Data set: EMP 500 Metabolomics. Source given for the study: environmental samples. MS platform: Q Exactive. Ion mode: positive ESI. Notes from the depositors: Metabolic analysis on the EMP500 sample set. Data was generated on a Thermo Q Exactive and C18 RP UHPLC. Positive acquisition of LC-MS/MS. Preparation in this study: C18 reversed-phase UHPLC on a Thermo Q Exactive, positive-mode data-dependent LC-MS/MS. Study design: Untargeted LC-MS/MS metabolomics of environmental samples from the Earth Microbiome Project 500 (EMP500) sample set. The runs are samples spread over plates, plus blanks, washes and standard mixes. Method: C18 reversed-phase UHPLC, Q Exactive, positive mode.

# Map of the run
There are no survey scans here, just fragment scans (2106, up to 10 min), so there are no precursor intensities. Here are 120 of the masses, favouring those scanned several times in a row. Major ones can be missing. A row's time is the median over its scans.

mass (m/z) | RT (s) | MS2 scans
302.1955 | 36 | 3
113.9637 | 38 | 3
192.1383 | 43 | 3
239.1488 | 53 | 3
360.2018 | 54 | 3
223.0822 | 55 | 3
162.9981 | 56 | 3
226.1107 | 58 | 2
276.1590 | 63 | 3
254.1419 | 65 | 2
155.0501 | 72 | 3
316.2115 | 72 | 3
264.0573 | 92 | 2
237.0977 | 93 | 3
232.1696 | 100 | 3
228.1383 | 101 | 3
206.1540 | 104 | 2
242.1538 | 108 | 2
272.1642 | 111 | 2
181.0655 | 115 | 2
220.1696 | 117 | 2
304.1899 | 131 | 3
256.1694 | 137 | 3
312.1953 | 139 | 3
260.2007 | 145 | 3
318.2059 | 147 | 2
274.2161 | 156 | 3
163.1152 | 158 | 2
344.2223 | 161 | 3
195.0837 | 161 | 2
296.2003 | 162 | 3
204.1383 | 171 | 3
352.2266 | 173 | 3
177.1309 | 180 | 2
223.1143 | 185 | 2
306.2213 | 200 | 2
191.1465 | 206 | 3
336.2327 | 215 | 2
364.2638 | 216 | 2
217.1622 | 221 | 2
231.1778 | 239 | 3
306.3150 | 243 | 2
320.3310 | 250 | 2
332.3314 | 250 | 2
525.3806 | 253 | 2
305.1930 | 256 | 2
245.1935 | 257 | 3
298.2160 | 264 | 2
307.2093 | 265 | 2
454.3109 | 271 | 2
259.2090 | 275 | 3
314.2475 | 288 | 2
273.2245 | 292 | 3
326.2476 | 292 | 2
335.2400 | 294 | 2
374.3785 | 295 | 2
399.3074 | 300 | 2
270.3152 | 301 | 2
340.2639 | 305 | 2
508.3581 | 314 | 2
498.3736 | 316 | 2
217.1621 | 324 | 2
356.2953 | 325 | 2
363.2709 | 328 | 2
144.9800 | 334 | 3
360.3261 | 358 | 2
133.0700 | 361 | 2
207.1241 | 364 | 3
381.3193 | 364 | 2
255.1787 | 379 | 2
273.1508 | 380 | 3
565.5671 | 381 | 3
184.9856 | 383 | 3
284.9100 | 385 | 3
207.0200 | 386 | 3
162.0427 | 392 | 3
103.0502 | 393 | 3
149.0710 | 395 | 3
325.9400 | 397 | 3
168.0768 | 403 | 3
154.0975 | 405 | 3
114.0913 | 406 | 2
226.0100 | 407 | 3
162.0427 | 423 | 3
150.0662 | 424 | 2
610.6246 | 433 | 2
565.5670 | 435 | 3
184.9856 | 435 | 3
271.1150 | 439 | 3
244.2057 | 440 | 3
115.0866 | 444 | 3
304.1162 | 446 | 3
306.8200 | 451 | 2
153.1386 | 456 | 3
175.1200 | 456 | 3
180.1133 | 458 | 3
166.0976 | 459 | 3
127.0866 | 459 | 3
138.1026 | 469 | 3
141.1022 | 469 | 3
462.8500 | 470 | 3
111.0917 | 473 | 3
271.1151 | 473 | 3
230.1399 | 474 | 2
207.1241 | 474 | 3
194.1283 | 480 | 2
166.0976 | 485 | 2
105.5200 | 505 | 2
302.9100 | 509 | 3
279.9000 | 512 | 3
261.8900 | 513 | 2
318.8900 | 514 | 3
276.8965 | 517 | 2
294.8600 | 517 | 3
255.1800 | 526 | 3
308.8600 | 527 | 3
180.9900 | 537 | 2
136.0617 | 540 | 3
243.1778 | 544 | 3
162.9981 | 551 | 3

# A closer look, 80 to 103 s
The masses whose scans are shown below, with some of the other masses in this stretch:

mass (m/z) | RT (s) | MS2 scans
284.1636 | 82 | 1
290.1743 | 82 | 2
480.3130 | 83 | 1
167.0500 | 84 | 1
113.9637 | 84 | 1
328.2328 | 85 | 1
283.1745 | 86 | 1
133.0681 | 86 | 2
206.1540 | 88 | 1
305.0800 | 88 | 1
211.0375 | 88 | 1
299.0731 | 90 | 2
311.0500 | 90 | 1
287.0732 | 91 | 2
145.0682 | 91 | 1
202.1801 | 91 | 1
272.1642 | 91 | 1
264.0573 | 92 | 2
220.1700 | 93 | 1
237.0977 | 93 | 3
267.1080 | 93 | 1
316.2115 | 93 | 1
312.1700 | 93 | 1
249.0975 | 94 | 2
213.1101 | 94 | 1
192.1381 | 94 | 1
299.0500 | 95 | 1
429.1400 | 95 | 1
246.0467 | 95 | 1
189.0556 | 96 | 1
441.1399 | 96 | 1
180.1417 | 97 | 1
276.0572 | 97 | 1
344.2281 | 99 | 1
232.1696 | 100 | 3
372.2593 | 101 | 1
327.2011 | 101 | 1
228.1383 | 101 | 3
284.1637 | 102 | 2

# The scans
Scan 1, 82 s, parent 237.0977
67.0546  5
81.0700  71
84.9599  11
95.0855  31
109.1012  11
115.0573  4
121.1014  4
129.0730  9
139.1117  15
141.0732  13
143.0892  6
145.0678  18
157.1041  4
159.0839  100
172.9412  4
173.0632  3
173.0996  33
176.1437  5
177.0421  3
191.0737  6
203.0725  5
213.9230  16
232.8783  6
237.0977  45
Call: Best ion formula, uncertain: C10H21O2S2+. Estimated probability 0.56.
Assigned peaks:
  67.0546 C5H7+
  81.0700 C6H9+
  95.0855 C7H11+
  109.1012 C8H13+
  129.0730 C7H13S+
  139.1117 C9H15O+
  141.0732 C8H13S+
  143.0892 C8H15S+ loss of C2H6O2S
  145.0678 C7H13OS+ loss of C3H8OS
  157.1041 C9H17S+ loss of CH4O2S
  159.0839 C8H15OS+ loss of C2H6OS
  173.0996 C9H17OS+ loss of CH4OS
  237.0977 C10H21O2S2+ (precursor)

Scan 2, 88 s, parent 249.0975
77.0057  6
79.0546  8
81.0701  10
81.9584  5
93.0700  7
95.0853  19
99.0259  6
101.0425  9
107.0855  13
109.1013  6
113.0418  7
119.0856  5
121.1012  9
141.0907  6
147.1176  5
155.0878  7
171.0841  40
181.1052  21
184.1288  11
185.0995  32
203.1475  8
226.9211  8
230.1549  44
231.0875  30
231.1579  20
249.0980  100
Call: Mass differences fit H2O to 231.0875. Small ions: 81.0701 C6H9+, 79.0546 C6H7+. No confident formula. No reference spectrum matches.

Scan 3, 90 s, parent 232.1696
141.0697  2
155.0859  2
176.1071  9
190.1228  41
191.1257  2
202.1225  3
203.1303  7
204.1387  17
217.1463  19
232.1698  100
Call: C15H22NO+; most likely C15H21NO as [M+H]+. No structure assigned. Estimated probability 0.85.
Assigned peaks:
  155.0859 C12H11+
  176.1071 C11H14NO+ loss of C4H8
  190.1228 C12H16NO+ loss of C3H6
  202.1225 C13H16NO+ loss of C2H6
  203.1303 C13H17NO+•
  204.1387 C13H18NO+ loss of C2H4
  217.1463 C14H19NO+•
  232.1698 C15H22NO+ (precursor)

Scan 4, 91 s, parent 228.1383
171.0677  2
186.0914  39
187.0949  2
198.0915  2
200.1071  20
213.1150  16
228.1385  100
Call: The ion is C15H18NO+. Estimated probability 1.00.
Assigned peaks:
  186.0914 C12H12NO+ loss of C3H6
  198.0915 C13H12NO+ loss of C2H6
  200.1071 C13H14NO+ loss of C2H4
  213.1150 C14H15NO+•
  228.1385 C15H18NO+ (precursor)

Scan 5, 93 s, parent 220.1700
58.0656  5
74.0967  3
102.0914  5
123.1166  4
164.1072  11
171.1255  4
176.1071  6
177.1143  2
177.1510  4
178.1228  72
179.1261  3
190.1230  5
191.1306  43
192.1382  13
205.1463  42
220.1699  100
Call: C14H22NO+; most likely C14H21NO as [M+H]+. No structure assigned. Estimated probability 0.87.
Assigned peaks:
  58.0656 C3H8N+
  102.0914 C5H12NO+
  123.1166 C9H15+ loss of C5H7NO
  164.1072 C10H14NO+ loss of C4H8
  176.1071 C11H14NO+ loss of C3H8
  178.1228 C11H16NO+ loss of C3H6
  190.1230 C12H16NO+ loss of C2H6
  191.1306 C12H17NO+•
  192.1382 C12H18NO+ loss of C2H4
  205.1463 C13H19NO+•
  220.1699 C14H22NO+ (precursor)

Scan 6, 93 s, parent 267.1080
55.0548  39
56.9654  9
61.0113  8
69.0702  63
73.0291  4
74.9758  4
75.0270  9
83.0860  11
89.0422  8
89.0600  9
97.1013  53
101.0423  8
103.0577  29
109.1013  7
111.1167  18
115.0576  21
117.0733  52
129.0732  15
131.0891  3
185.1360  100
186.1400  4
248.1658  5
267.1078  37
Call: Small ions: 89.0600 C4H9O2+, 69.0702 C5H9+, 55.0548 C4H7+. No confident formula. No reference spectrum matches.

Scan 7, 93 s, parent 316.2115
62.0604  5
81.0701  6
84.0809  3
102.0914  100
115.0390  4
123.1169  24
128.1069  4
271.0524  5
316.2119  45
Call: C16H30NO5+; most likely C16H29NO5 as [M+H]+. No structure assigned. Estimated probability 0.90. Likely class: Fatty Acyls.
Assigned peaks:
  62.0604 C2H8NO+
  81.0701 C6H9+
  102.0914 C5H12NO+
  115.0390 C5H7O3+
  123.1169 C9H15+
  316.2119 C16H30NO5+ (precursor)
Candidates for C16H29NO5 [M+H]+, with the chance of each:
  COC(=O)CCC(=O)OCCN1C(C)(C)CC(O)CC1(C)C: 11%
  CC1(C)CC(OC(=O)CCCC(=O)O)CC(C)(C)N1CCO (in silico): 3%
  COC(=O)CCC(=O)OC1CC(C)(C)N(CCO)C(C)(C)C1 (in silico): 3%
  not listed: 83%

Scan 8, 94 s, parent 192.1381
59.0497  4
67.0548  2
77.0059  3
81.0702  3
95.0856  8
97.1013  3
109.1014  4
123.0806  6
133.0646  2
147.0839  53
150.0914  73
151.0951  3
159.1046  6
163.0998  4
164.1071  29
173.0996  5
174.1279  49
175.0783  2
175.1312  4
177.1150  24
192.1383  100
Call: The ion is C12H18NO+. Estimated probability 0.99.
Assigned peaks:
  59.0497 C3H7O+
  81.0702 C6H9+
  95.0856 C7H11+ loss of C5H7NO
  109.1014 C8H13+ loss of C4H5NO
  123.0806 C8H11O+ loss of C4H7N
  150.0914 C9H12NO+ loss of C3H6
  164.1071 C10H14NO+ loss of C2H4
  174.1279 C12H16N+ loss of H2O
  192.1383 C12H18NO+ (precursor)

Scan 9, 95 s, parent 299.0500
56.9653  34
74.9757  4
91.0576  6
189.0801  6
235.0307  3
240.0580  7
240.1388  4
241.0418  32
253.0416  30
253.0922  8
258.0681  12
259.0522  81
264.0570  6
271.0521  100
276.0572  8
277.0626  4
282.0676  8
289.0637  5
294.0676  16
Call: Likely metal adduct ion. Estimated probability 0.60.

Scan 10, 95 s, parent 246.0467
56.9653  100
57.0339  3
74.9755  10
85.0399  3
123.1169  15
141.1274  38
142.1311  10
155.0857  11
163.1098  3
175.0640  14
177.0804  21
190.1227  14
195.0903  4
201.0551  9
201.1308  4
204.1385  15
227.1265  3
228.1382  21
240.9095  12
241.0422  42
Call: No confident formula. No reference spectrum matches.

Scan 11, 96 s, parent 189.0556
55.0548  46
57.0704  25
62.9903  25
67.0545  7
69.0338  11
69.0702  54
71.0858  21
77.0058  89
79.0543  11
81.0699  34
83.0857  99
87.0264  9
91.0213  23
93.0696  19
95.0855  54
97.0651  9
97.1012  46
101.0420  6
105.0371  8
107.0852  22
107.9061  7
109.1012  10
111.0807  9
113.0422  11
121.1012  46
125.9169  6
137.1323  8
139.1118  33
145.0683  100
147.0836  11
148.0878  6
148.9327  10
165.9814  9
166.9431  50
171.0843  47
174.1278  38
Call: Small ions: 111.0807 C7H11O+, 79.0543 C6H7+, 69.0338 C4H5O+, 67.0545 C5H7+. No confident formula. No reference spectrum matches.

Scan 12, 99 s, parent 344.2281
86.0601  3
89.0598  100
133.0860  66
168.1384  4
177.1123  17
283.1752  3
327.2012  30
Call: heptaethylene glycol, OCCOCCOCCOCCOCCOCCOCCO; C14H30O8, [M+NH4]+. No standard was run. Estimated probability 0.96. Likely class: Organooxygen compounds.
Assigned peaks:
  89.0598 C4H9O2+
  133.0860 C6H13O3+
  168.1384 C10H18NO+
  177.1123 C8H17O4+
  327.2012 C14H31O8+ loss of NH3
Candidates for C14H30O8 [M+NH4]+, with the chance of each:
  heptaethylene glycol, OCCOCCOCCOCCOCCOCCOCCO: 96%
  not listed: 4%

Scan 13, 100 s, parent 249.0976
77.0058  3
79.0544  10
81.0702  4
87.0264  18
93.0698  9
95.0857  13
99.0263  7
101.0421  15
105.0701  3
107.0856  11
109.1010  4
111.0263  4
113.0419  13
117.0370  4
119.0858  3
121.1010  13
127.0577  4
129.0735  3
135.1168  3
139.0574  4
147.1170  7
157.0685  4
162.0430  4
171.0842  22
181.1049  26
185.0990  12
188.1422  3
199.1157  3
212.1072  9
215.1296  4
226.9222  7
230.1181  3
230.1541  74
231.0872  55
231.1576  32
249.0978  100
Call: Mass differences fit H2O to 231.0872. Small ions: 79.0544 C6H7+. No confident formula. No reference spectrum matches.

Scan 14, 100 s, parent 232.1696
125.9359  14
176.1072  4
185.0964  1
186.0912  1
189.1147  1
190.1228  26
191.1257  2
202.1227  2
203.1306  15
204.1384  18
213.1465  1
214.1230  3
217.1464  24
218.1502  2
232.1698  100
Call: C15H22NO+; most likely C15H21NO as [M+H]+. No structure assigned. Estimated probability 0.84.
Assigned peaks:
  176.1072 C11H14NO+ loss of C4H8
  190.1228 C12H16NO+ loss of C3H6
  202.1227 C13H16NO+ loss of C2H6
  203.1306 C13H17NO+•
  204.1384 C13H18NO+ loss of C2H4
  217.1464 C14H19NO+•
  232.1698 C15H22NO+ (precursor)

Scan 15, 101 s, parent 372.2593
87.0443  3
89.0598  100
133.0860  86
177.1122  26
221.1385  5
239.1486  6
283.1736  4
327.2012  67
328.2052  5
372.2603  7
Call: C16H38NO8+; most likely C16H34O8 as [M+NH4]+. No structure assigned. Estimated probability 0.95. Likely class: Organooxygen compounds.
Assigned peaks:
  89.0598 C4H9O2+
  133.0860 C6H13O3+
  177.1122 C8H17O4+
  239.1486 C10H23O6+
  327.2012 C14H31O8+ loss of C2H7N
  372.2603 C16H38NO8+ (precursor)
Candidates for C16H34O8 [M+NH4]+, with the chance of each:
  CCOCCOCCOCCOCCOCCOCCOCCO: 20%
  not listed: 80%

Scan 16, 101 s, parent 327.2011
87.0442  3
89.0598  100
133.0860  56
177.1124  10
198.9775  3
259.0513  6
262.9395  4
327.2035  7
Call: Appears at about the same time as scan 12, and together they fit one molecule, C14H30O8, as [M+NH4]+ there and [M+H]+ here. Likely heptaethylene glycol, OCCOCCOCCOCCOCCOCCOCCO (C14H30O8, [M+H]+). Estimated probability 0.72. Likely class: Organooxygen compounds.
Assigned peaks:
  89.0598 C4H9O2+
  133.0860 C6H13O3+
  177.1124 C8H17O4+
  327.2035 C14H31O8+ (precursor)
Candidates for C14H30O8 [M+H]+, with the chance of each:
  heptaethylene glycol, OCCOCCOCCOCCOCCOCCOCCO: 72%
  not listed: 28%

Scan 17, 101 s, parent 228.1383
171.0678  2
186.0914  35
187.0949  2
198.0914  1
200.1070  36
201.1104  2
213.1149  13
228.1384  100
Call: The ion is C15H18NO+. Estimated probability 1.00.
Assigned peaks:
  186.0914 C12H12NO+ loss of C3H6
  200.1070 C13H14NO+ loss of C2H4
  213.1149 C14H15NO+•
  228.1384 C15H18NO+ (precursor)

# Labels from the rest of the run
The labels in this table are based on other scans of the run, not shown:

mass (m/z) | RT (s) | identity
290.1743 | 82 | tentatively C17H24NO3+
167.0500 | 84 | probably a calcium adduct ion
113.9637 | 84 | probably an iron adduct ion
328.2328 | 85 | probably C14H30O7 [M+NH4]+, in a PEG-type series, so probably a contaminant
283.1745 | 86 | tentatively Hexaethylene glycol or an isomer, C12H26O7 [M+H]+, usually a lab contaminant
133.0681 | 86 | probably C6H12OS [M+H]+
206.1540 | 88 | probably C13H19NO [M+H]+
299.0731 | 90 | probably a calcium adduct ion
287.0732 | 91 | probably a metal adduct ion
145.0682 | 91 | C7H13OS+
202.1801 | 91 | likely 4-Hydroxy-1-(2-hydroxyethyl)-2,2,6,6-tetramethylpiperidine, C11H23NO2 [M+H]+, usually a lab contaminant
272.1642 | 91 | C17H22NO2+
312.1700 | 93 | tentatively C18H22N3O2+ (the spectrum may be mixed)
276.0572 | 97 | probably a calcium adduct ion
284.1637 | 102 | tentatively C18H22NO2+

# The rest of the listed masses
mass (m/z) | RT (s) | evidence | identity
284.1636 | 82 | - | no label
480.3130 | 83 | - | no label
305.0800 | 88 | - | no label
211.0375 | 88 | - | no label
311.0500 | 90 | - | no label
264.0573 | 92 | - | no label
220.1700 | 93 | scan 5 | probably C14H21NO [M+H]+
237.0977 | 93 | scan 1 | tentatively C10H21O2S2+
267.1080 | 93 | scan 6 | no label
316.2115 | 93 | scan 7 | probably C16H29NO5 [M+H]+
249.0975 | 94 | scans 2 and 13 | no label
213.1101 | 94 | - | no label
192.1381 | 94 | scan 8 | C12H18NO+
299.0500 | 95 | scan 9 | probably a metal adduct ion
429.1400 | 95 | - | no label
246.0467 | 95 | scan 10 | no label
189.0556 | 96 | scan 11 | no label
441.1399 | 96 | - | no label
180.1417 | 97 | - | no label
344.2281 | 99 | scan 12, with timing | probably [M+NH4]+ of the molecule that gives 327.2011 (likely heptaethylene glycol), usually a lab contaminant
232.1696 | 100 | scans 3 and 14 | probably C15H21NO [M+H]+
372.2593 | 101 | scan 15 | probably C16H34O8 [M+NH4]+, in a PEG-type series, so probably a contaminant
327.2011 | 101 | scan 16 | likely heptaethylene glycol, C14H30O8 [M+H]+, usually a lab contaminant
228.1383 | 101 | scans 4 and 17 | C15H18NO+

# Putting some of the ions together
- At 101 s, 2 masses probably come from one molecule, likely heptaethylene glycol (C14H30O8), usually a lab contaminant: 327.2011 [M+H]+ and 344.2281 [M+NH4]+.